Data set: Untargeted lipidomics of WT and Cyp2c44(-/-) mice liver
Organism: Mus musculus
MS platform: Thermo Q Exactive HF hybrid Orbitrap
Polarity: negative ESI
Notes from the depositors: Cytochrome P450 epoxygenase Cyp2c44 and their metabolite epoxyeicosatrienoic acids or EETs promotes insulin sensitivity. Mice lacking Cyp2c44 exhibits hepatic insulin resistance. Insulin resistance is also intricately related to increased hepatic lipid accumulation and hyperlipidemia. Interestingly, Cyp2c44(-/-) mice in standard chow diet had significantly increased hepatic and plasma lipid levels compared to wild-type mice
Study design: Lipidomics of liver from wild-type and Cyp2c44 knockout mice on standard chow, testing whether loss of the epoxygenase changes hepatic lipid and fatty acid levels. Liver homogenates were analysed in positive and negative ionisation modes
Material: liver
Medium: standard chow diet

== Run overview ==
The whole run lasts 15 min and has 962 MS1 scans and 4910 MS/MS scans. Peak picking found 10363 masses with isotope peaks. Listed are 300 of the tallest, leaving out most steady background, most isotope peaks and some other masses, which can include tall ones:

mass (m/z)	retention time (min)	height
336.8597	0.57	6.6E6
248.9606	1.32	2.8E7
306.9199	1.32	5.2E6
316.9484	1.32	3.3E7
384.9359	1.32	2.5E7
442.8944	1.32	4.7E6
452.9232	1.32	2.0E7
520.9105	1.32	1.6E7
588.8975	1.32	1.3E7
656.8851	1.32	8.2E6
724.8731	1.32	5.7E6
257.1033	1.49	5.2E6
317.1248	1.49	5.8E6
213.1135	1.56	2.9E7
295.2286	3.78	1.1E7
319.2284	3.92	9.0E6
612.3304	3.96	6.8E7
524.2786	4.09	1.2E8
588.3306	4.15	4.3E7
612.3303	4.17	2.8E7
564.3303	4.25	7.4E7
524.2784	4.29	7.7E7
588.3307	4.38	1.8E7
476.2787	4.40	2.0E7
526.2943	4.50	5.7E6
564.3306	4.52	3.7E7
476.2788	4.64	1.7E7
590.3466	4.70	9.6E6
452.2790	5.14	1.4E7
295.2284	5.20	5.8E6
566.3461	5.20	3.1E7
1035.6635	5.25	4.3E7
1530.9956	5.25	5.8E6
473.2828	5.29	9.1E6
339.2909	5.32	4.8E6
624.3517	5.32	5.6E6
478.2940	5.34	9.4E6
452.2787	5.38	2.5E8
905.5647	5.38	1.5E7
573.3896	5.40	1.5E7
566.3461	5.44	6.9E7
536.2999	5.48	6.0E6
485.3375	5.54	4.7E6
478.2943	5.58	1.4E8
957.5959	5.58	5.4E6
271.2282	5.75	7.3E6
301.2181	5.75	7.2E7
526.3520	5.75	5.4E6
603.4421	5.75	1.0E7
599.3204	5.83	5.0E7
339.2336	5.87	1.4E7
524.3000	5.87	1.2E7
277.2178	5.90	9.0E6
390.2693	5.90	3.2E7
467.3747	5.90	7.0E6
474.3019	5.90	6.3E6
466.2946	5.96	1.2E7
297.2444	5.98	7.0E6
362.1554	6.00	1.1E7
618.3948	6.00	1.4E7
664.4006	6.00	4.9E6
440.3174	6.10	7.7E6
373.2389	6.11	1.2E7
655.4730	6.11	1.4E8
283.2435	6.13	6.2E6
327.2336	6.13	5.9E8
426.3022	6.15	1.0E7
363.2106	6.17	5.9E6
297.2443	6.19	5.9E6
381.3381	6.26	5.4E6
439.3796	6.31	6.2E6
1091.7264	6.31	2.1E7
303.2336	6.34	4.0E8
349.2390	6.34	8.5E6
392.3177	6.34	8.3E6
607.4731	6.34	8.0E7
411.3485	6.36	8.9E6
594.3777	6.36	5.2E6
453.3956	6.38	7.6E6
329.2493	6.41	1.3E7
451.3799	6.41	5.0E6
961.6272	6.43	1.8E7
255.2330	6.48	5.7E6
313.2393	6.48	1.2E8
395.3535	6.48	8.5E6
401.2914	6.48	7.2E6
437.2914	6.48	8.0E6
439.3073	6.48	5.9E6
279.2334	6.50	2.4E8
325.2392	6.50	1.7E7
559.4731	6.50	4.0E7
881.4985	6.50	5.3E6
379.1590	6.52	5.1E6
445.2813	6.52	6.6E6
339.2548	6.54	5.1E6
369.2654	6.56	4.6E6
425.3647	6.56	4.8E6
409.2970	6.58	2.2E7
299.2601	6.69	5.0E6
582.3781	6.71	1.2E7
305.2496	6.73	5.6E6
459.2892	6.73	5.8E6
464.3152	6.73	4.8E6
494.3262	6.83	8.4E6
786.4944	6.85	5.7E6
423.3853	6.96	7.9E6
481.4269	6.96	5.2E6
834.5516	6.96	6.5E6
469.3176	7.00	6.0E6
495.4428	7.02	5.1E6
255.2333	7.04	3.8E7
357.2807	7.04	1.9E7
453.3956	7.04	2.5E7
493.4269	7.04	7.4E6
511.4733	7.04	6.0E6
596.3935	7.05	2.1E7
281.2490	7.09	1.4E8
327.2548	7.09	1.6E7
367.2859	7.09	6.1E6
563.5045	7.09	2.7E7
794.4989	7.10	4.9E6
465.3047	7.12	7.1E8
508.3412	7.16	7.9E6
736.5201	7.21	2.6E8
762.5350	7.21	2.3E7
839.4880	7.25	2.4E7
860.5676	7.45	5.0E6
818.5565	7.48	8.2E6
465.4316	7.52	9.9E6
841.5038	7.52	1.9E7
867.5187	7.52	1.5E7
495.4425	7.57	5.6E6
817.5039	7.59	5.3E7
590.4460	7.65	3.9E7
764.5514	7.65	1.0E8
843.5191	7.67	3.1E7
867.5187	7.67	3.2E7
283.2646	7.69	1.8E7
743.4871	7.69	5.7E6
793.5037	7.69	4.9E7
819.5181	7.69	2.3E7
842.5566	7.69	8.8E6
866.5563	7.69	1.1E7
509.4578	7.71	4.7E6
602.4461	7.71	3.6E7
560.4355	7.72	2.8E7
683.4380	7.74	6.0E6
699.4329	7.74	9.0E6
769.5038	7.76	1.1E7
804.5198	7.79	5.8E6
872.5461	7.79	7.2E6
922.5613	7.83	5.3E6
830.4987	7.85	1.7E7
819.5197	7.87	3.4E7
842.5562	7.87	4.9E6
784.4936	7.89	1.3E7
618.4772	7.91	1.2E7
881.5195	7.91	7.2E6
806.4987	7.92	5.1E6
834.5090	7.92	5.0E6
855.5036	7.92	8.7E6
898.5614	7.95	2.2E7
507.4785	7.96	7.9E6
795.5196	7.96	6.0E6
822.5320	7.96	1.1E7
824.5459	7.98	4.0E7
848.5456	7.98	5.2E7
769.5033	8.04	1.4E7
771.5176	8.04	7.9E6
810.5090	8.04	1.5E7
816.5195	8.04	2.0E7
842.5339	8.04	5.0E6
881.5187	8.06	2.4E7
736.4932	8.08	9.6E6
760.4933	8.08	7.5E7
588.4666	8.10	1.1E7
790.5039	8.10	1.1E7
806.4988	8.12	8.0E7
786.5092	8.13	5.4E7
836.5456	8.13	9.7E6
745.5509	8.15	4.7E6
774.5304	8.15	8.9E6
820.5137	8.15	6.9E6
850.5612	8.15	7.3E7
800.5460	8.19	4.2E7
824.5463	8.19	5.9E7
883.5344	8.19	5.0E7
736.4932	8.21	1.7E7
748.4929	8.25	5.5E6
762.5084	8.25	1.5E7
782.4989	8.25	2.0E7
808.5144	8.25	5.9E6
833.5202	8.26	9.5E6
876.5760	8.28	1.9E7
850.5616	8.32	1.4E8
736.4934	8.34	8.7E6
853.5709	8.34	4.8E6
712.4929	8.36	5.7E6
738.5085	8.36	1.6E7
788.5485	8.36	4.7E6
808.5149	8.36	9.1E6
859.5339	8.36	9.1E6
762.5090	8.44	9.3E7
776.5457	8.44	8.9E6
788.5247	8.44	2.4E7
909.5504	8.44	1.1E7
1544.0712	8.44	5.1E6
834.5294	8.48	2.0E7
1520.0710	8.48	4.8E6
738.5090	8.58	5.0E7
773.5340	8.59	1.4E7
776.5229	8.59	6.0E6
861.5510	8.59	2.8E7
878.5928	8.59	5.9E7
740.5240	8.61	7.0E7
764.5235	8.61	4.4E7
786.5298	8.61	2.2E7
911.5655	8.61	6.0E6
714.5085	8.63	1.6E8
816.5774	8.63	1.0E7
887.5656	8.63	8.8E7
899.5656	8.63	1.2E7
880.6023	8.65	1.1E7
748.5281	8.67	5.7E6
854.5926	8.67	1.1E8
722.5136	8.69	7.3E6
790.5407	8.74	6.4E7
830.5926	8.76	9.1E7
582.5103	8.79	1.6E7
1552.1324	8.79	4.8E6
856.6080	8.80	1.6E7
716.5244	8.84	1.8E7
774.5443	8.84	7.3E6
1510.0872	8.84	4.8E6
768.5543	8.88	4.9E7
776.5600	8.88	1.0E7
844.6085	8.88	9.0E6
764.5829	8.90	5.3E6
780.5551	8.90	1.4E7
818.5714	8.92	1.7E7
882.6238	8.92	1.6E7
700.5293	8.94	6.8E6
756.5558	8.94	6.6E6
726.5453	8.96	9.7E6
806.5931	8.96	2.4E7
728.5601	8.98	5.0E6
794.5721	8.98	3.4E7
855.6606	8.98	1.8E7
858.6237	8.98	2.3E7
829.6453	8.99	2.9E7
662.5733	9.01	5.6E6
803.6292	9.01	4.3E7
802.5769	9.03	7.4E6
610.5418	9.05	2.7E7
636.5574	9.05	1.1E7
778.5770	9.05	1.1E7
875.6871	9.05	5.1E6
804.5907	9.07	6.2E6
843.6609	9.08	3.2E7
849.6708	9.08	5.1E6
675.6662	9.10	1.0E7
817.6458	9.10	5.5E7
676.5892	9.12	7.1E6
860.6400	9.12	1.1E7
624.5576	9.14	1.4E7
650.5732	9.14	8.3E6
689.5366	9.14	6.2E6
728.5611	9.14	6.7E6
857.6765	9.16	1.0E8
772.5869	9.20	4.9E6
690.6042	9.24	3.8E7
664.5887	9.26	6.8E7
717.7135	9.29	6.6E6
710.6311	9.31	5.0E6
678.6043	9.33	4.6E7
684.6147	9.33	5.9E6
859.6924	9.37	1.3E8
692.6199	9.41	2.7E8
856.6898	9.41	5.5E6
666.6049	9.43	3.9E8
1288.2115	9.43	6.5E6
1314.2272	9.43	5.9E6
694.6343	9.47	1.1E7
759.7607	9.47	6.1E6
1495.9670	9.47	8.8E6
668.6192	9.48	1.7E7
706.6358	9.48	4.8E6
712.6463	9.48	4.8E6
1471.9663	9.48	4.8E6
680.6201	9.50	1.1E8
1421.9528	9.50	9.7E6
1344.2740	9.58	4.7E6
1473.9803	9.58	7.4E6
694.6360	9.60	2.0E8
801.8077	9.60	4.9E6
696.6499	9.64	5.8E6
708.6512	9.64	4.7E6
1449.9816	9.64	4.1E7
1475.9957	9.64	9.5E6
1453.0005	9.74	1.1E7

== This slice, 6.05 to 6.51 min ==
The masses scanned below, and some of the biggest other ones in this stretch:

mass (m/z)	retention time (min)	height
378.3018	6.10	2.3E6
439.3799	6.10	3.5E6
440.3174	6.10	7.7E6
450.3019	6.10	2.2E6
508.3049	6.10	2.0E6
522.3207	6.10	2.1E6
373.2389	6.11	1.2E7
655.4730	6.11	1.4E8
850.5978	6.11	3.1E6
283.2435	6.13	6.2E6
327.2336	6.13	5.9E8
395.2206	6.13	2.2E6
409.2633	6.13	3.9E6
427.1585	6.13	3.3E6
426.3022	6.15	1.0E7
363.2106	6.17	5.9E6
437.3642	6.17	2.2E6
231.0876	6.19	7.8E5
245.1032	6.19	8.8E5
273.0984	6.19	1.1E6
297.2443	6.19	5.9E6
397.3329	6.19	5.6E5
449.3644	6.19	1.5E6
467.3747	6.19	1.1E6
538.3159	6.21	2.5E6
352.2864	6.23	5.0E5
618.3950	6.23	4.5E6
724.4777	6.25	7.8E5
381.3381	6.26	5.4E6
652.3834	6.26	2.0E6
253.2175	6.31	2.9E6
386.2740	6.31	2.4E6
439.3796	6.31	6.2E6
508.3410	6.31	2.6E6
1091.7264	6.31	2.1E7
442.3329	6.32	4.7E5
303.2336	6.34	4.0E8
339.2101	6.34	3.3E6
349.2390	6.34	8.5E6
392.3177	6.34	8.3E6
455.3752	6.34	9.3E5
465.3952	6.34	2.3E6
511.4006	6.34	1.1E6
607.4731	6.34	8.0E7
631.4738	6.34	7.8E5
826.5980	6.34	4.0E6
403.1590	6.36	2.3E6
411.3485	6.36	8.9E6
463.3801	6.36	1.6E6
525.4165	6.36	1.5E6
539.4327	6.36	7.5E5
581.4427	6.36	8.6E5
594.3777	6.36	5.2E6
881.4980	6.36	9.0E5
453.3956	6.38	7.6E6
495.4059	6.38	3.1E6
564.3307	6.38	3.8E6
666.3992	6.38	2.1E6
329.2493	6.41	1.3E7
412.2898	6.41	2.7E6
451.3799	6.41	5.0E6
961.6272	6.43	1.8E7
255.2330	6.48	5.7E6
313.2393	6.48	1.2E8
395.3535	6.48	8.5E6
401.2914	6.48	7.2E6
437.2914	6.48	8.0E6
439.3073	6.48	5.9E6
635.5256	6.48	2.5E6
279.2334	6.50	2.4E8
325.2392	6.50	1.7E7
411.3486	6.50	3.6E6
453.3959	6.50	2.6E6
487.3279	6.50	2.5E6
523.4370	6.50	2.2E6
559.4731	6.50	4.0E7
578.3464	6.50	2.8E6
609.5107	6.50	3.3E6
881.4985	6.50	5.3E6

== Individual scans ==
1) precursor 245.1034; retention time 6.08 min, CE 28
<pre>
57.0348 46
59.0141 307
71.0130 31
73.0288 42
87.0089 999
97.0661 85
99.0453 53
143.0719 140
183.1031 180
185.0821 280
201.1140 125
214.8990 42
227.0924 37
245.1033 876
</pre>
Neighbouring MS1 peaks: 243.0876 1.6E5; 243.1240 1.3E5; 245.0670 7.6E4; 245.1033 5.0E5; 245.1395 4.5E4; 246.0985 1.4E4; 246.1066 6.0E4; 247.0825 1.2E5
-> The ion is C11H17O6-. Confidence 1.00.
Annotated peaks: 57.0348 = C3H5O- | 59.0141 = C2H3O2- | 73.0288 = C3H5O2- | 87.0089 = C3H3O3- | 97.0661 = C6H9O- | 99.0453 = C5H7O2- | 143.0719 = C7H11O3- | 183.1031 = C10H15O3- | 185.0821 = C9H13O4- | 201.1140 = C10H17O4- | 245.1033 = C11H17O6- precursor

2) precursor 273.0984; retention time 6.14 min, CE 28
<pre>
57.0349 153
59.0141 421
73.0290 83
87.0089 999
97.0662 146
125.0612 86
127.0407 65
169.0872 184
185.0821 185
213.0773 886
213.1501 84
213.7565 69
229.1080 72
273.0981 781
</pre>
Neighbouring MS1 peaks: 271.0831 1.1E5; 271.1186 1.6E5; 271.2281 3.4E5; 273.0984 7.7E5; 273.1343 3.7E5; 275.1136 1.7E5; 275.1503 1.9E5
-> The ion is C12H17O7-. Confidence 0.99.
Annotated peaks: 57.0349 = C3H5O- | 59.0141 = C2H3O2- | 73.0290 = C3H5O2- | 87.0089 = C3H3O3- | 97.0662 = C6H9O- | 125.0612 = C7H9O2- | 127.0407 = C6H7O3- | 169.0872 = C9H13O3- | 185.0821 = C9H13O4- | 213.0773 = C10H13O5- | 229.1080 = C11H17O5- | 273.0981 = C12H17O7- precursor

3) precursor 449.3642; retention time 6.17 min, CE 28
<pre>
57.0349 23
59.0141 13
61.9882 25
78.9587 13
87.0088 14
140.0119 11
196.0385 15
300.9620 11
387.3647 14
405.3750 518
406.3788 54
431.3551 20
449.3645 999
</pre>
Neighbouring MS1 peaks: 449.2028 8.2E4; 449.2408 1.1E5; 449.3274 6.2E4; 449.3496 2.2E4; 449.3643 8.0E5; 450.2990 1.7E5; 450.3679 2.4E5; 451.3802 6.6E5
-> C28H49O4-; most likely C28H50O4 as [M-H]-. No structure assigned. Confidence 1.00.
Annotated peaks: 57.0349 = C3H5O- | 405.3750 = C27H49O2- | 449.3645 = C28H49O4- precursor
Possible structures for C28H50O4 [M-H]- (probability): CCCCCCCCCCCCCCCCC1(C(=O)O)CC=CCC1(CC(C)C)C(=O)O: 0.06 | 1-heptadecyl-2-propylcyclohex-4-ene-1,2-dicarboxylic acid, CCCCCCCCCCCCCCCCCC1(C(=O)O)CC=CCC1(CCC)C(=O)O: 0.03 | none of these: 0.91

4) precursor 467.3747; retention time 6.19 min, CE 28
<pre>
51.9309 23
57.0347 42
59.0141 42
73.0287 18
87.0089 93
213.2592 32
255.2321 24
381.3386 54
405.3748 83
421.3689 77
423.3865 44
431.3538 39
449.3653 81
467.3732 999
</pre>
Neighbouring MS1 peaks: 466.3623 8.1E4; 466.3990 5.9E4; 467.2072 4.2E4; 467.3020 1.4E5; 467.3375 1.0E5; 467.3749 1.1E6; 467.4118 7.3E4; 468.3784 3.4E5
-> The ion is C28H51O5-. Confidence 0.99.
Annotated peaks: 57.0347 = C3H5O- | 59.0141 = C2H3O2- | 73.0287 = C3H5O2- | 87.0089 = C3H3O3- | 213.2592 = C15H33- | 381.3386 = C24H45O3- | 405.3748 = C27H49O2- | 421.3689 = C27H49O3- | 423.3865 = C27H51O3- | 431.3538 = C28H47O3- | 449.3653 = C28H49O4- | 467.3732 = C28H51O5- precursor

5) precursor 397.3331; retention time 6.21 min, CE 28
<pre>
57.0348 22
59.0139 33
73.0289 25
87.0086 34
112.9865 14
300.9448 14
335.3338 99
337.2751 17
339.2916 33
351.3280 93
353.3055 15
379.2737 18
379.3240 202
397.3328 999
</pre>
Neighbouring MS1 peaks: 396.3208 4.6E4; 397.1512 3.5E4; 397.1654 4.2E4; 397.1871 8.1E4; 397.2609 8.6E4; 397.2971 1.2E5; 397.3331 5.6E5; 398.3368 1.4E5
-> The ion is C24H45O4-. Confidence 1.00.
Annotated peaks: 57.0348 = C3H5O- | 59.0139 = C2H3O2- | 73.0289 = C3H5O2- | 87.0086 = C3H3O3- | 335.3338 = C23H43O- | 337.2751 = C21H37O3- | 339.2916 = C21H39O3- | 351.3280 = C23H43O2- | 353.3055 = C22H41O3- | 397.3328 = C24H45O4- precursor

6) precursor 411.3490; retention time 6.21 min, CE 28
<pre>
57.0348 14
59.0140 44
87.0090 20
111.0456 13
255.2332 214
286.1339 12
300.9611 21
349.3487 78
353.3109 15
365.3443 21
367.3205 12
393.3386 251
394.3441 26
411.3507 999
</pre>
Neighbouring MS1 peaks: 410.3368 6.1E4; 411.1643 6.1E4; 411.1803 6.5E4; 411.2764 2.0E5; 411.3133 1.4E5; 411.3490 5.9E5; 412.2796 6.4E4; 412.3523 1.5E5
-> The ion is C25H47O4-. Confidence 1.00.
Annotated peaks: 57.0348 = C3H5O- | 59.0140 = C2H3O2- | 87.0090 = C3H3O3- | 111.0456 = C6H7O2- | 255.2332 = C16H31O2- | 349.3487 = C24H45O- | 365.3443 = C24H45O2- | 393.3386 = C25H45O3- | 411.3507 = C25H47O4- precursor

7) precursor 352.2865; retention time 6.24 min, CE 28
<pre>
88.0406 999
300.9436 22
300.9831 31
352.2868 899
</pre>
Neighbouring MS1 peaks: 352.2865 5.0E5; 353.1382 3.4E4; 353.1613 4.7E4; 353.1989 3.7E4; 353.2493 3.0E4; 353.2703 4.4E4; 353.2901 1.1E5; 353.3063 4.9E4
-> C21H38NO3-; most likely C21H39NO3 as [M-H]-. No structure assigned. Confidence 0.79.
Annotated peaks: 88.0406 = C3H6NO2- | 352.2868 = C21H38NO3- precursor

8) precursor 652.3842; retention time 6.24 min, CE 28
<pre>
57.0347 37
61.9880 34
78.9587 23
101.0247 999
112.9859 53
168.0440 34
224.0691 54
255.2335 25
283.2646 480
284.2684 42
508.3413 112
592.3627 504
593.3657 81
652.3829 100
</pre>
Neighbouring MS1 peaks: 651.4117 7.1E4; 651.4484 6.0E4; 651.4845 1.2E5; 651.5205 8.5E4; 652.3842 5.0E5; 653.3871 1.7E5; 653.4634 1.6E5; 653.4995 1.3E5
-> The ion is C31H59NO11P-. Confidence 0.99.
Annotated peaks: 101.0247 = C4H5O3- | 224.0691 = C7H15NO5P- | 283.2646 = C18H35O2- | 508.3413 = C25H51NO7P- | 592.3627 = C29H55NO9P- | 652.3829 = C31H59NO11P- precursor

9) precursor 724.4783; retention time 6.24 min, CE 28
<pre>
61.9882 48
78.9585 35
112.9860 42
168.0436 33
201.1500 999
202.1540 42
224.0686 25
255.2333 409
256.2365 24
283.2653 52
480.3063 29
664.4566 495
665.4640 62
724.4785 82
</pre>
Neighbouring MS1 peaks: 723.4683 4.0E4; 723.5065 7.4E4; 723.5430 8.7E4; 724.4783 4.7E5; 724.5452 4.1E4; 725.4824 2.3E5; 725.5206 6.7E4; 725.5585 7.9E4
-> Tentatively the lipid PC 27:0;O (C35H70NO9P, [M+HCOO]-). Confidence 0.87.
Annotated peaks: 201.1500 = C11H21O3- | 255.2333 = C16H31O2- | 283.2653 = C18H35O2- | 664.4566 = C34H67NO9P- | 724.4785 = C36H71NO11P- precursor

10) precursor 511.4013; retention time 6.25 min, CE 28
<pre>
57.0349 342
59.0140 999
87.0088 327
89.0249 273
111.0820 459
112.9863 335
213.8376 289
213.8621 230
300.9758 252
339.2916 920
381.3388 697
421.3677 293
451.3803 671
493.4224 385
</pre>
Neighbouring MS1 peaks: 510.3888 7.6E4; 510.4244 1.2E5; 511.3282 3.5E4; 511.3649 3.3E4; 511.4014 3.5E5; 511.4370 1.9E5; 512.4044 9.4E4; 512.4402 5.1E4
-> The ion is C30H55O6-. Confidence 0.92.
Annotated peaks: 57.0349 = C3H5O- | 59.0140 = C2H3O2- | 87.0088 = C3H3O3- | 89.0249 = C3H5O3- | 111.0820 = C7H11O- | 339.2916 = C21H39O3- | 381.3388 = C24H45O3- | 421.3677 = C27H49O3- | 451.3803 = C28H51O4-

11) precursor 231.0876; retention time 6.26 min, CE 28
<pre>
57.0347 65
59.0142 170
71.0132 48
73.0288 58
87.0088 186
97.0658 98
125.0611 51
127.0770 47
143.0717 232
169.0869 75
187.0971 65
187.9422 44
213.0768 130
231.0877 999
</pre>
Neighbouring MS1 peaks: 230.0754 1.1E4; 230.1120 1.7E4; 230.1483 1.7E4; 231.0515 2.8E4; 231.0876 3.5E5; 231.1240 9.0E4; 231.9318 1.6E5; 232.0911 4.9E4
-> The ion is C10H15O6-. Confidence 1.00.
Annotated peaks: 57.0347 = C3H5O- | 59.0142 = C2H3O2- | 71.0132 = C3H3O2- | 73.0288 = C3H5O2- | 87.0088 = C3H3O3- | 97.0658 = C6H9O- | 125.0611 = C7H9O2- | 127.0770 = C7H11O2- | 143.0717 = C7H11O3- | 169.0869 = C9H13O3- | 187.0971 = C9H15O4- | 213.0768 = C10H13O5- | 231.0877 = C10H15O6- precursor

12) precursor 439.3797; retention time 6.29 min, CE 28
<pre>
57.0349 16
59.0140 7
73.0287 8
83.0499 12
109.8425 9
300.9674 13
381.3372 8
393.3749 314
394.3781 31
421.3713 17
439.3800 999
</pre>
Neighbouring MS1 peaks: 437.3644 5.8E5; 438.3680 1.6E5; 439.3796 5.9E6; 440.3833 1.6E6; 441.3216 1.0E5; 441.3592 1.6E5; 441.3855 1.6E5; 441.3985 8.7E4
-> The ion is C27H51O4-. Confidence 1.00.
Annotated peaks: 57.0349 = C3H5O- | 393.3749 = C26H49O2- | 439.3800 = C27H51O4- precursor

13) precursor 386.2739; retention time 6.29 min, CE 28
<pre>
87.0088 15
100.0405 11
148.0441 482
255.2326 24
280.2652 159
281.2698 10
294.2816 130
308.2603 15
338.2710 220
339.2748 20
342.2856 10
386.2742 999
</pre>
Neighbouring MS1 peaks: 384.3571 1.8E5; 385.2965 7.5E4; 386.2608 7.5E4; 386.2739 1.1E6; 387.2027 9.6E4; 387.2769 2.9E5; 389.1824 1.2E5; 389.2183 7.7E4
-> Met-C16:0, CCCCCCCCCCCCCCCC(=O)NC(CCSC)C(=O)O or a close isomer (C21H41NO3S, [M-H]-). Confidence 0.93.
Annotated peaks: 148.0441 = C5H10NO2S- | 255.2326 = C16H31O2- | 280.2652 = C18H34NO- | 294.2816 = C19H36NO- | 338.2710 = C20H36NO3- | 386.2742 = C21H40NO3S- precursor

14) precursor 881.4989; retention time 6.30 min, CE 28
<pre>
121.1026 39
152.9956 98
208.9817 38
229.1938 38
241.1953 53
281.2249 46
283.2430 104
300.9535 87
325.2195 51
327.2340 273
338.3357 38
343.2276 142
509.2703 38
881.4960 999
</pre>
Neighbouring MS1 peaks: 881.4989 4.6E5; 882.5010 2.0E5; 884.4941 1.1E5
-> Ion formula probably C50H74O11P-.
Annotated peaks: 121.1026 = C9H13- | 152.9956 = C3H6O5P- | 281.2249 = C14H34O3P- | 283.2430 = C21H31- | 327.2340 = C22H31O2- | 343.2276 = C22H31O3- | 881.4960 = C50H74O11P- precursor

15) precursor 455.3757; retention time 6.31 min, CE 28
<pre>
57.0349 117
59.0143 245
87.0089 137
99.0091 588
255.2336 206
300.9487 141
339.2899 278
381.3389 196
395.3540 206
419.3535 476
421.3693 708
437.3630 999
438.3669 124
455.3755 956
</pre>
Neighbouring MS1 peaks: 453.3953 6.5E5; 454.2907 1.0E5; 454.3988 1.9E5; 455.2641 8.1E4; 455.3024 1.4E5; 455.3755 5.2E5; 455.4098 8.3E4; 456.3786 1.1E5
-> The ion is C27H51O5-. Confidence 0.99.
Annotated peaks: 57.0349 = C3H5O- | 59.0143 = C2H3O2- | 87.0089 = C3H3O3- | 99.0091 = C4H3O3- | 255.2336 = C16H31O2- | 339.2899 = C21H39O3- | 381.3389 = C24H45O3- | 395.3540 = C25H47O3- | 419.3535 = C27H47O3- | 437.3630 = C27H49O4- | 455.3755 = C27H51O5- precursor

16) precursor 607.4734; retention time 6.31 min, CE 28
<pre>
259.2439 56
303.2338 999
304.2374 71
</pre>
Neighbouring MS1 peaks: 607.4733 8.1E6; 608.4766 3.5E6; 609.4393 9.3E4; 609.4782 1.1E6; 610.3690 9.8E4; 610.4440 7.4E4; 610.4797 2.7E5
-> The ion is C40H63O4-. Confidence 1.00. Likely class: Fatty Acyls.
Annotated peaks: 259.2439 = C19H31- | 303.2338 = C20H31O2-

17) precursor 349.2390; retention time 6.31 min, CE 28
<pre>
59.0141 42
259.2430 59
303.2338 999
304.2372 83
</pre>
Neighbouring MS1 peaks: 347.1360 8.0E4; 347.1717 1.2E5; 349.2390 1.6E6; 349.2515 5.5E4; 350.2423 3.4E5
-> The ion is C21H33O4-. Confidence 1.00.
Annotated peaks: 59.0141 = C2H3O2- | 259.2430 = C19H31- | 303.2338 = C20H31O2-

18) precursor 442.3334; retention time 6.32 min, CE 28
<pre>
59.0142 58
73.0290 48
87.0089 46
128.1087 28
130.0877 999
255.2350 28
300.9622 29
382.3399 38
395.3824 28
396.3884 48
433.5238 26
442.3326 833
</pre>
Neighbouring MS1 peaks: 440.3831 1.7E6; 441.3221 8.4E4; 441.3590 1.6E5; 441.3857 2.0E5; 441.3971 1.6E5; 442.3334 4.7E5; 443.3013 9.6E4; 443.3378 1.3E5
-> C28H44NO3-; most likely C28H45NO3 as [M-H]-. No structure assigned. Confidence 0.77.
Annotated peaks: 59.0142 = C2H3O2- | 73.0290 = C3H5O2- | 87.0089 = C3H3O3- | 130.0877 = C6H12NO2- | 442.3326 = C28H44NO3- precursor

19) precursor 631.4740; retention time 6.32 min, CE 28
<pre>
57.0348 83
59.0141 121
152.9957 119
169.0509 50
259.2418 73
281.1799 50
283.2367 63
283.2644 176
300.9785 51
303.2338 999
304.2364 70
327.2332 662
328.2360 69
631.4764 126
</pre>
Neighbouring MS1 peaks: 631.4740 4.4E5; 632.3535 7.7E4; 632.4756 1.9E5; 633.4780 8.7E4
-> The ion is C42H63O4-. Confidence 0.98.
Annotated peaks: 57.0348 = C3H5O- | 59.0141 = C2H3O2- | 169.0509 = C8H9O4- | 283.2644 = C18H35O2- | 303.2338 = C20H31O2- | 327.2332 = C22H31O2- | 631.4764 = C42H63O4- precursor

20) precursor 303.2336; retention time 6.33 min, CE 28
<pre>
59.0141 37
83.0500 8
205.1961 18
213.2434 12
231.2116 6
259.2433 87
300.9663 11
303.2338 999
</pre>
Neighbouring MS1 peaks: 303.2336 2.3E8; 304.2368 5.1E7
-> The ion is C20H31O2-. Possibly formed in the source. Confidence 1.00.
Annotated peaks: 59.0141 = C2H3O2- | 83.0500 = C5H7O- | 205.1961 = C15H25- | 231.2116 = C17H27- | 259.2433 = C19H31- | 303.2338 = C20H31O2- precursor

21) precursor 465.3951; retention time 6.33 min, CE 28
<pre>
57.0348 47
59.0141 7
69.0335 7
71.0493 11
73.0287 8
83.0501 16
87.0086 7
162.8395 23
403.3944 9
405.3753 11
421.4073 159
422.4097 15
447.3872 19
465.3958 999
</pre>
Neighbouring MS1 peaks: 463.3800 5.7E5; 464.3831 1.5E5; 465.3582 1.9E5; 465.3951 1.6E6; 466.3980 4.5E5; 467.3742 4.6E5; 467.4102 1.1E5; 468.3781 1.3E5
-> The ion is C29H53O4-. Confidence 0.99.
Annotated peaks: 57.0348 = C3H5O- | 59.0141 = C2H3O2- | 73.0287 = C3H5O2- | 83.0501 = C5H7O- | 87.0086 = C3H3O3- | 403.3944 = C28H51O- | 405.3753 = C27H49O2- | 421.4073 = C28H53O2- | 465.3958 = C29H53O4- precursor

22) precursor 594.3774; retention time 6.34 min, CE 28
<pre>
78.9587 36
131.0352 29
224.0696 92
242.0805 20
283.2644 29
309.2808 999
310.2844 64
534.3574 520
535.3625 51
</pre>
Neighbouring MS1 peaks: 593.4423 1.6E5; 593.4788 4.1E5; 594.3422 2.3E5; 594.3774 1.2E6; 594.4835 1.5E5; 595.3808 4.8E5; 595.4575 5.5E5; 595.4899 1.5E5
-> Lipid: LPC 20:1 (C28H56NO7P, [M+HCOO]-).
Annotated peaks: 224.0696 = C7H15NO5P- | 309.2808 = C20H37O2- | 534.3574 = C27H53NO7P-

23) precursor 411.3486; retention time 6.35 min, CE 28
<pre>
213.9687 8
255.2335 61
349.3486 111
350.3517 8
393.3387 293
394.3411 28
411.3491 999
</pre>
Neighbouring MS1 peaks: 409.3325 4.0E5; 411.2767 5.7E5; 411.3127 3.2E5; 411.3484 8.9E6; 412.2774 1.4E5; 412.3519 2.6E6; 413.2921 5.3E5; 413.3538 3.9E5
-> The ion is C25H47O4-. Confidence 1.00.
Annotated peaks: 255.2335 = C16H31O2- | 349.3486 = C24H45O- | 393.3387 = C25H45O3- | 411.3491 = C25H47O4- precursor

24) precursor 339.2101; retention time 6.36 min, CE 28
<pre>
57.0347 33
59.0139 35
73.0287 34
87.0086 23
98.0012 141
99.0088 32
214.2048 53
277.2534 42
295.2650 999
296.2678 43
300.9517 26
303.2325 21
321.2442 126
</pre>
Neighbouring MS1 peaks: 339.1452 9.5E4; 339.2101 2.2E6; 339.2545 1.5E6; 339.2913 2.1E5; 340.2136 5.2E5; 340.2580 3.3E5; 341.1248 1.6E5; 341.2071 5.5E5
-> Elutes with scan 20, and the two masses fit one molecule, C20H32O2, as [M-H]- there and [M+Cl]- here. The ion is then C20H32ClO2-.

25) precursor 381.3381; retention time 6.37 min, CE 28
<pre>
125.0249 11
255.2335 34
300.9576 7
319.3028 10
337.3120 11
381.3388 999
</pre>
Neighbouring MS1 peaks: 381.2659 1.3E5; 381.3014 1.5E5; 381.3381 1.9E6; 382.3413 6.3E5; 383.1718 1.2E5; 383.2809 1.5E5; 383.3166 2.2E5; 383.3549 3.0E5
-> C24H45O3-; most likely C24H46O3 as [M-H]-. No structure assigned. Confidence 0.96.
Annotated peaks: 255.2335 = C16H31O2- | 337.3120 = C22H41O2- | 381.3388 = C24H45O3- precursor

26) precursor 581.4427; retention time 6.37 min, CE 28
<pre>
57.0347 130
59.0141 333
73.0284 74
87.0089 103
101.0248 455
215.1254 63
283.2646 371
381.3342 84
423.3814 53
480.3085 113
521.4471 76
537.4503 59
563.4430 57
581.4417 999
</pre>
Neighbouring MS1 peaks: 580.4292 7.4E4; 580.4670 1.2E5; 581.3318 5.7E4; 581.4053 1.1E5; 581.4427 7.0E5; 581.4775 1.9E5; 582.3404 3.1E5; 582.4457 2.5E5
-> Ion formula probably C34H61O7-. Confidence 0.53.
Annotated peaks: 57.0347 = C3H5O- | 59.0141 = C2H3O2- | 87.0089 = C3H3O3- | 101.0248 = C4H5O3- | 283.2646 = C18H35O2- | 581.4417 = C34H61O7- precursor

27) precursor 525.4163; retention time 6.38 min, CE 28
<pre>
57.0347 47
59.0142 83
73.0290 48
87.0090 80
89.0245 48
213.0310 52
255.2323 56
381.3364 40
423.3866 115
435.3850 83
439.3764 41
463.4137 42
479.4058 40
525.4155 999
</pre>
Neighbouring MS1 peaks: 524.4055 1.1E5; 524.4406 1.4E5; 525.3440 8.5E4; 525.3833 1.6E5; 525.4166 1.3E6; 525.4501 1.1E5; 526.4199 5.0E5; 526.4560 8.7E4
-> The ion is C31H57O6-. Confidence 0.98.
Annotated peaks: 57.0347 = C3H5O- | 59.0142 = C2H3O2- | 73.0290 = C3H5O2- | 87.0090 = C3H3O3- | 89.0245 = C3H5O3- | 255.2323 = C16H31O2- | 381.3364 = C24H45O3- | 423.3866 = C27H51O3- | 435.3850 = C28H51O3- | 525.4155 = C31H57O6- precursor

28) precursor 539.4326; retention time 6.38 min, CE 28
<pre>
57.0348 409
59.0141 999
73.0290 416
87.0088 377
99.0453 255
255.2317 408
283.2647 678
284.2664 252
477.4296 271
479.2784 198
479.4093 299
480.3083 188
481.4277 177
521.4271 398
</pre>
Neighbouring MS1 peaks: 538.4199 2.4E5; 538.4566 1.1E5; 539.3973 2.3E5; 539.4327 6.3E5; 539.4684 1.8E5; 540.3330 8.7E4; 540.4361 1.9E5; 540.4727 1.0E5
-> The ion is C32H59O6-. Confidence 0.93.
Annotated peaks: 57.0348 = C3H5O- | 59.0141 = C2H3O2- | 73.0290 = C3H5O2- | 87.0088 = C3H3O3- | 99.0453 = C5H7O2- | 283.2647 = C18H35O2- | 479.4093 = C30H55O4- | 481.4277 = C30H57O4-

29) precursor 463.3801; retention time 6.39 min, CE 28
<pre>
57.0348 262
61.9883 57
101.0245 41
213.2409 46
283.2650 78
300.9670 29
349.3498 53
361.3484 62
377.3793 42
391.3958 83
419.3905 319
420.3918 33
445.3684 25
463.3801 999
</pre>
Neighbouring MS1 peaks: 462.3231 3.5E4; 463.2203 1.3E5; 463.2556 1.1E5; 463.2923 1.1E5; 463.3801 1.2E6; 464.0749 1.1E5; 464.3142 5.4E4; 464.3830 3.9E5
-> The ion is C29H51O4-. Confidence 0.94.
Annotated peaks: 57.0348 = C3H5O- | 101.0245 = C4H5O3- | 283.2650 = C18H35O2- | 361.3484 = C25H45O- | 377.3793 = C26H49O- | 391.3958 = C27H51O- | 419.3905 = C28H51O2- | 445.3684 = C29H49O3- | 463.3801 = C29H51O4- precursor

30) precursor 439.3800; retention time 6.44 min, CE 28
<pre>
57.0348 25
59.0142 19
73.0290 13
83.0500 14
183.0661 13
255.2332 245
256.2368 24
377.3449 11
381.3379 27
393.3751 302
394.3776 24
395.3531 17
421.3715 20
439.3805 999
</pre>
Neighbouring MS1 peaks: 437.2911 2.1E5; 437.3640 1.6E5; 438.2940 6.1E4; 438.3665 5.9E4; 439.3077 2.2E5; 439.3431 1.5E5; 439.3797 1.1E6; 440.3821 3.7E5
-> The ion is C27H51O4-. Confidence 0.99.
Annotated peaks: 57.0348 = C3H5O- | 59.0142 = C2H3O2- | 73.0290 = C3H5O2- | 83.0500 = C5H7O- | 255.2332 = C16H31O2- | 381.3379 = C24H45O3- | 393.3751 = C26H49O2- | 395.3531 = C25H47O3- | 439.3805 = C27H51O4- precursor

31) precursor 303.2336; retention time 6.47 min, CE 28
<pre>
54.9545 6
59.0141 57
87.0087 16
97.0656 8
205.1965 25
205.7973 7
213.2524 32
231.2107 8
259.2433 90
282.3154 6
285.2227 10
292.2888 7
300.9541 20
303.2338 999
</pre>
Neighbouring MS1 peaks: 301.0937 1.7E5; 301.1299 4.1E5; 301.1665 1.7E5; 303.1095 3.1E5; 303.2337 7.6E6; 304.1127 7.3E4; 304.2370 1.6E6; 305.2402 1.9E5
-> The ion is C20H31O2-. Possibly formed in the source. Confidence 1.00.
Annotated peaks: 59.0141 = C2H3O2- | 97.0656 = C6H9O- | 205.1965 = C15H25- | 259.2433 = C19H31- | 285.2227 = C20H29O- | 303.2338 = C20H31O2- precursor

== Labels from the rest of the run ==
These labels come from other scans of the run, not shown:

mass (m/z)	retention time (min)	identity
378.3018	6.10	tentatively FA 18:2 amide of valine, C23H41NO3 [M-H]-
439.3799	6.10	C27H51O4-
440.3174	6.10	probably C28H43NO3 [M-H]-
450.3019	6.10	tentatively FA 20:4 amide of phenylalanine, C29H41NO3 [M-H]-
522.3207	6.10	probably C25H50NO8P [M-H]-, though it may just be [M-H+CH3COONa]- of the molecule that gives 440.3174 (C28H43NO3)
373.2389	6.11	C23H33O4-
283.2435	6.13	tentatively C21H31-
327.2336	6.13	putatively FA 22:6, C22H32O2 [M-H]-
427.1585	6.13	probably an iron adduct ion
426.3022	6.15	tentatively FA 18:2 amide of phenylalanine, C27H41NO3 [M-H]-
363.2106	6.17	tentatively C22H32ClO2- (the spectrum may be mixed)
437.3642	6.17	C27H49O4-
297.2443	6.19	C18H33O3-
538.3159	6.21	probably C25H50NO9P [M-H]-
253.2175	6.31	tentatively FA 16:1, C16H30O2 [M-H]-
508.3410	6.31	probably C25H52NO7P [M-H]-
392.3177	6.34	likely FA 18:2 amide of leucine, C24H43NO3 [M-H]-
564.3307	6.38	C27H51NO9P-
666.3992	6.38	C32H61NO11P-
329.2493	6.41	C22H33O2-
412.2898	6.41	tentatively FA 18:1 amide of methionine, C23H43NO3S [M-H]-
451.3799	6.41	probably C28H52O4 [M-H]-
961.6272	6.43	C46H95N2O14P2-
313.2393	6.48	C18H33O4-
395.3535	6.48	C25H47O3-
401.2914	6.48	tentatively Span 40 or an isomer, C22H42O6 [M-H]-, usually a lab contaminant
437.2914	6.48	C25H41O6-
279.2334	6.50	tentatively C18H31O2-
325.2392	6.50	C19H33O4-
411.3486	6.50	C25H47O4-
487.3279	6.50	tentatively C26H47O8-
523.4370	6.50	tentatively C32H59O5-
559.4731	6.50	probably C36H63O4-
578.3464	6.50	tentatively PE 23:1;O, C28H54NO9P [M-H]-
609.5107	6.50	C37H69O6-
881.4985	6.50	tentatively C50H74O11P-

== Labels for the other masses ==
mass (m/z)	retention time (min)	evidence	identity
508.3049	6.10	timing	probably [M-H+HCOONa]- of the molecule that gives 440.3174 (C28H43NO3)
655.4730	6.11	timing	probably [2M-H]- of the molecule that gives 327.2336 (putatively FA 22:6)
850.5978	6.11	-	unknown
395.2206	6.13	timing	probably [M-H+HCOONa]- of the molecule that gives 327.2336 (putatively FA 22:6)
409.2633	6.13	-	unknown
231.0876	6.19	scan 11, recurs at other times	C10H15O6- (perhaps background, or a peak's tail)
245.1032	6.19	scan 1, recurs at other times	C11H17O6- (perhaps background, or a peak's tail)
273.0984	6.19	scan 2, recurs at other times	C12H17O7- (perhaps background, or a peak's tail)
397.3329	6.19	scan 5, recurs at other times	C24H45O4- (perhaps background, or a peak's tail)
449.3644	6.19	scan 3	probably C28H50O4 [M-H]-
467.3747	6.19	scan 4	C28H51O5-
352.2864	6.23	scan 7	probably C21H39NO3 [M-H]-
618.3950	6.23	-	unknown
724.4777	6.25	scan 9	tentatively PC 27:0;O, C35H70NO9P [M+HCOO]-
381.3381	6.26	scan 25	probably C24H46O3 [M-H]-
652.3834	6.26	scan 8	C31H59NO11P-
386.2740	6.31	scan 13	Met-C16:0 or an isomer, C21H41NO3S [M-H]-
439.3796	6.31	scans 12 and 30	C27H51O4-
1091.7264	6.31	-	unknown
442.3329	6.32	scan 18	probably C28H45NO3 [M-H]-
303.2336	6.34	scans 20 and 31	C20H31O2-, which with 339.2101 and 607.4731 fits [M-H]- of C20H32O2
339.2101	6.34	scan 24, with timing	probably [M+Cl]- of the molecule that gives 303.2336 (C20H32O2)
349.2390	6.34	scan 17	C21H33O4-
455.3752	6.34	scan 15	C27H51O5-
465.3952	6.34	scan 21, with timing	probably [M-H]- of the molecule that gives 525.4165 (C29H54O4)
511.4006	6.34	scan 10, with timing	probably [M+HCOO]- of the molecule that gives 525.4165 (C29H54O4)
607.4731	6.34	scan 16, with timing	probably [2M-H]- of the molecule that gives 303.2336 (C20H32O2)
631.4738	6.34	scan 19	C42H63O4-
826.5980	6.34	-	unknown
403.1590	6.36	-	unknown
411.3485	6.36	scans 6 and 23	C25H47O4-
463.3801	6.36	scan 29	C29H51O4-
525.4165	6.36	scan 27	C31H57O6-, which with 465.3952 and 511.4006 fits [M+CH3COO]- of C29H54O4
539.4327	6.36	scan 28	C32H59O6-
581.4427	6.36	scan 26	tentatively C34H61O7-
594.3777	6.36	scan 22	LPC 20:1, C28H56NO7P [M+HCOO]-
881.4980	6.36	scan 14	tentatively C50H74O11P-
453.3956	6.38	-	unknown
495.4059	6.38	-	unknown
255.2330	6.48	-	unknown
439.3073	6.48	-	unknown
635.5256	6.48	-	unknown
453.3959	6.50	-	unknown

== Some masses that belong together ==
- At 6.10 min, 2 masses probably come from one molecule, C28H43NO3: 440.3174 [M-H]- and 508.3049 [M-H+HCOONa]-.
- At 6.13 min, 3 masses probably come from one molecule, putatively FA 22:6 (C22H32O2): 327.2336 [M-H]-, 395.2206 [M-H+HCOONa]- and 655.4730 [2M-H]-.
- At 6.34 min, 3 masses probably come from one molecule, C20H32O2: 303.2336 [M-H]-, 339.2101 [M+Cl]- and 607.4731 [2M-H]-.
- At 6.36 min, 3 masses probably come from one molecule, C29H54O4: 525.4165 [M+CH3COO]-, 465.3952 [M-H]- and 511.4006 [M+HCOO]-.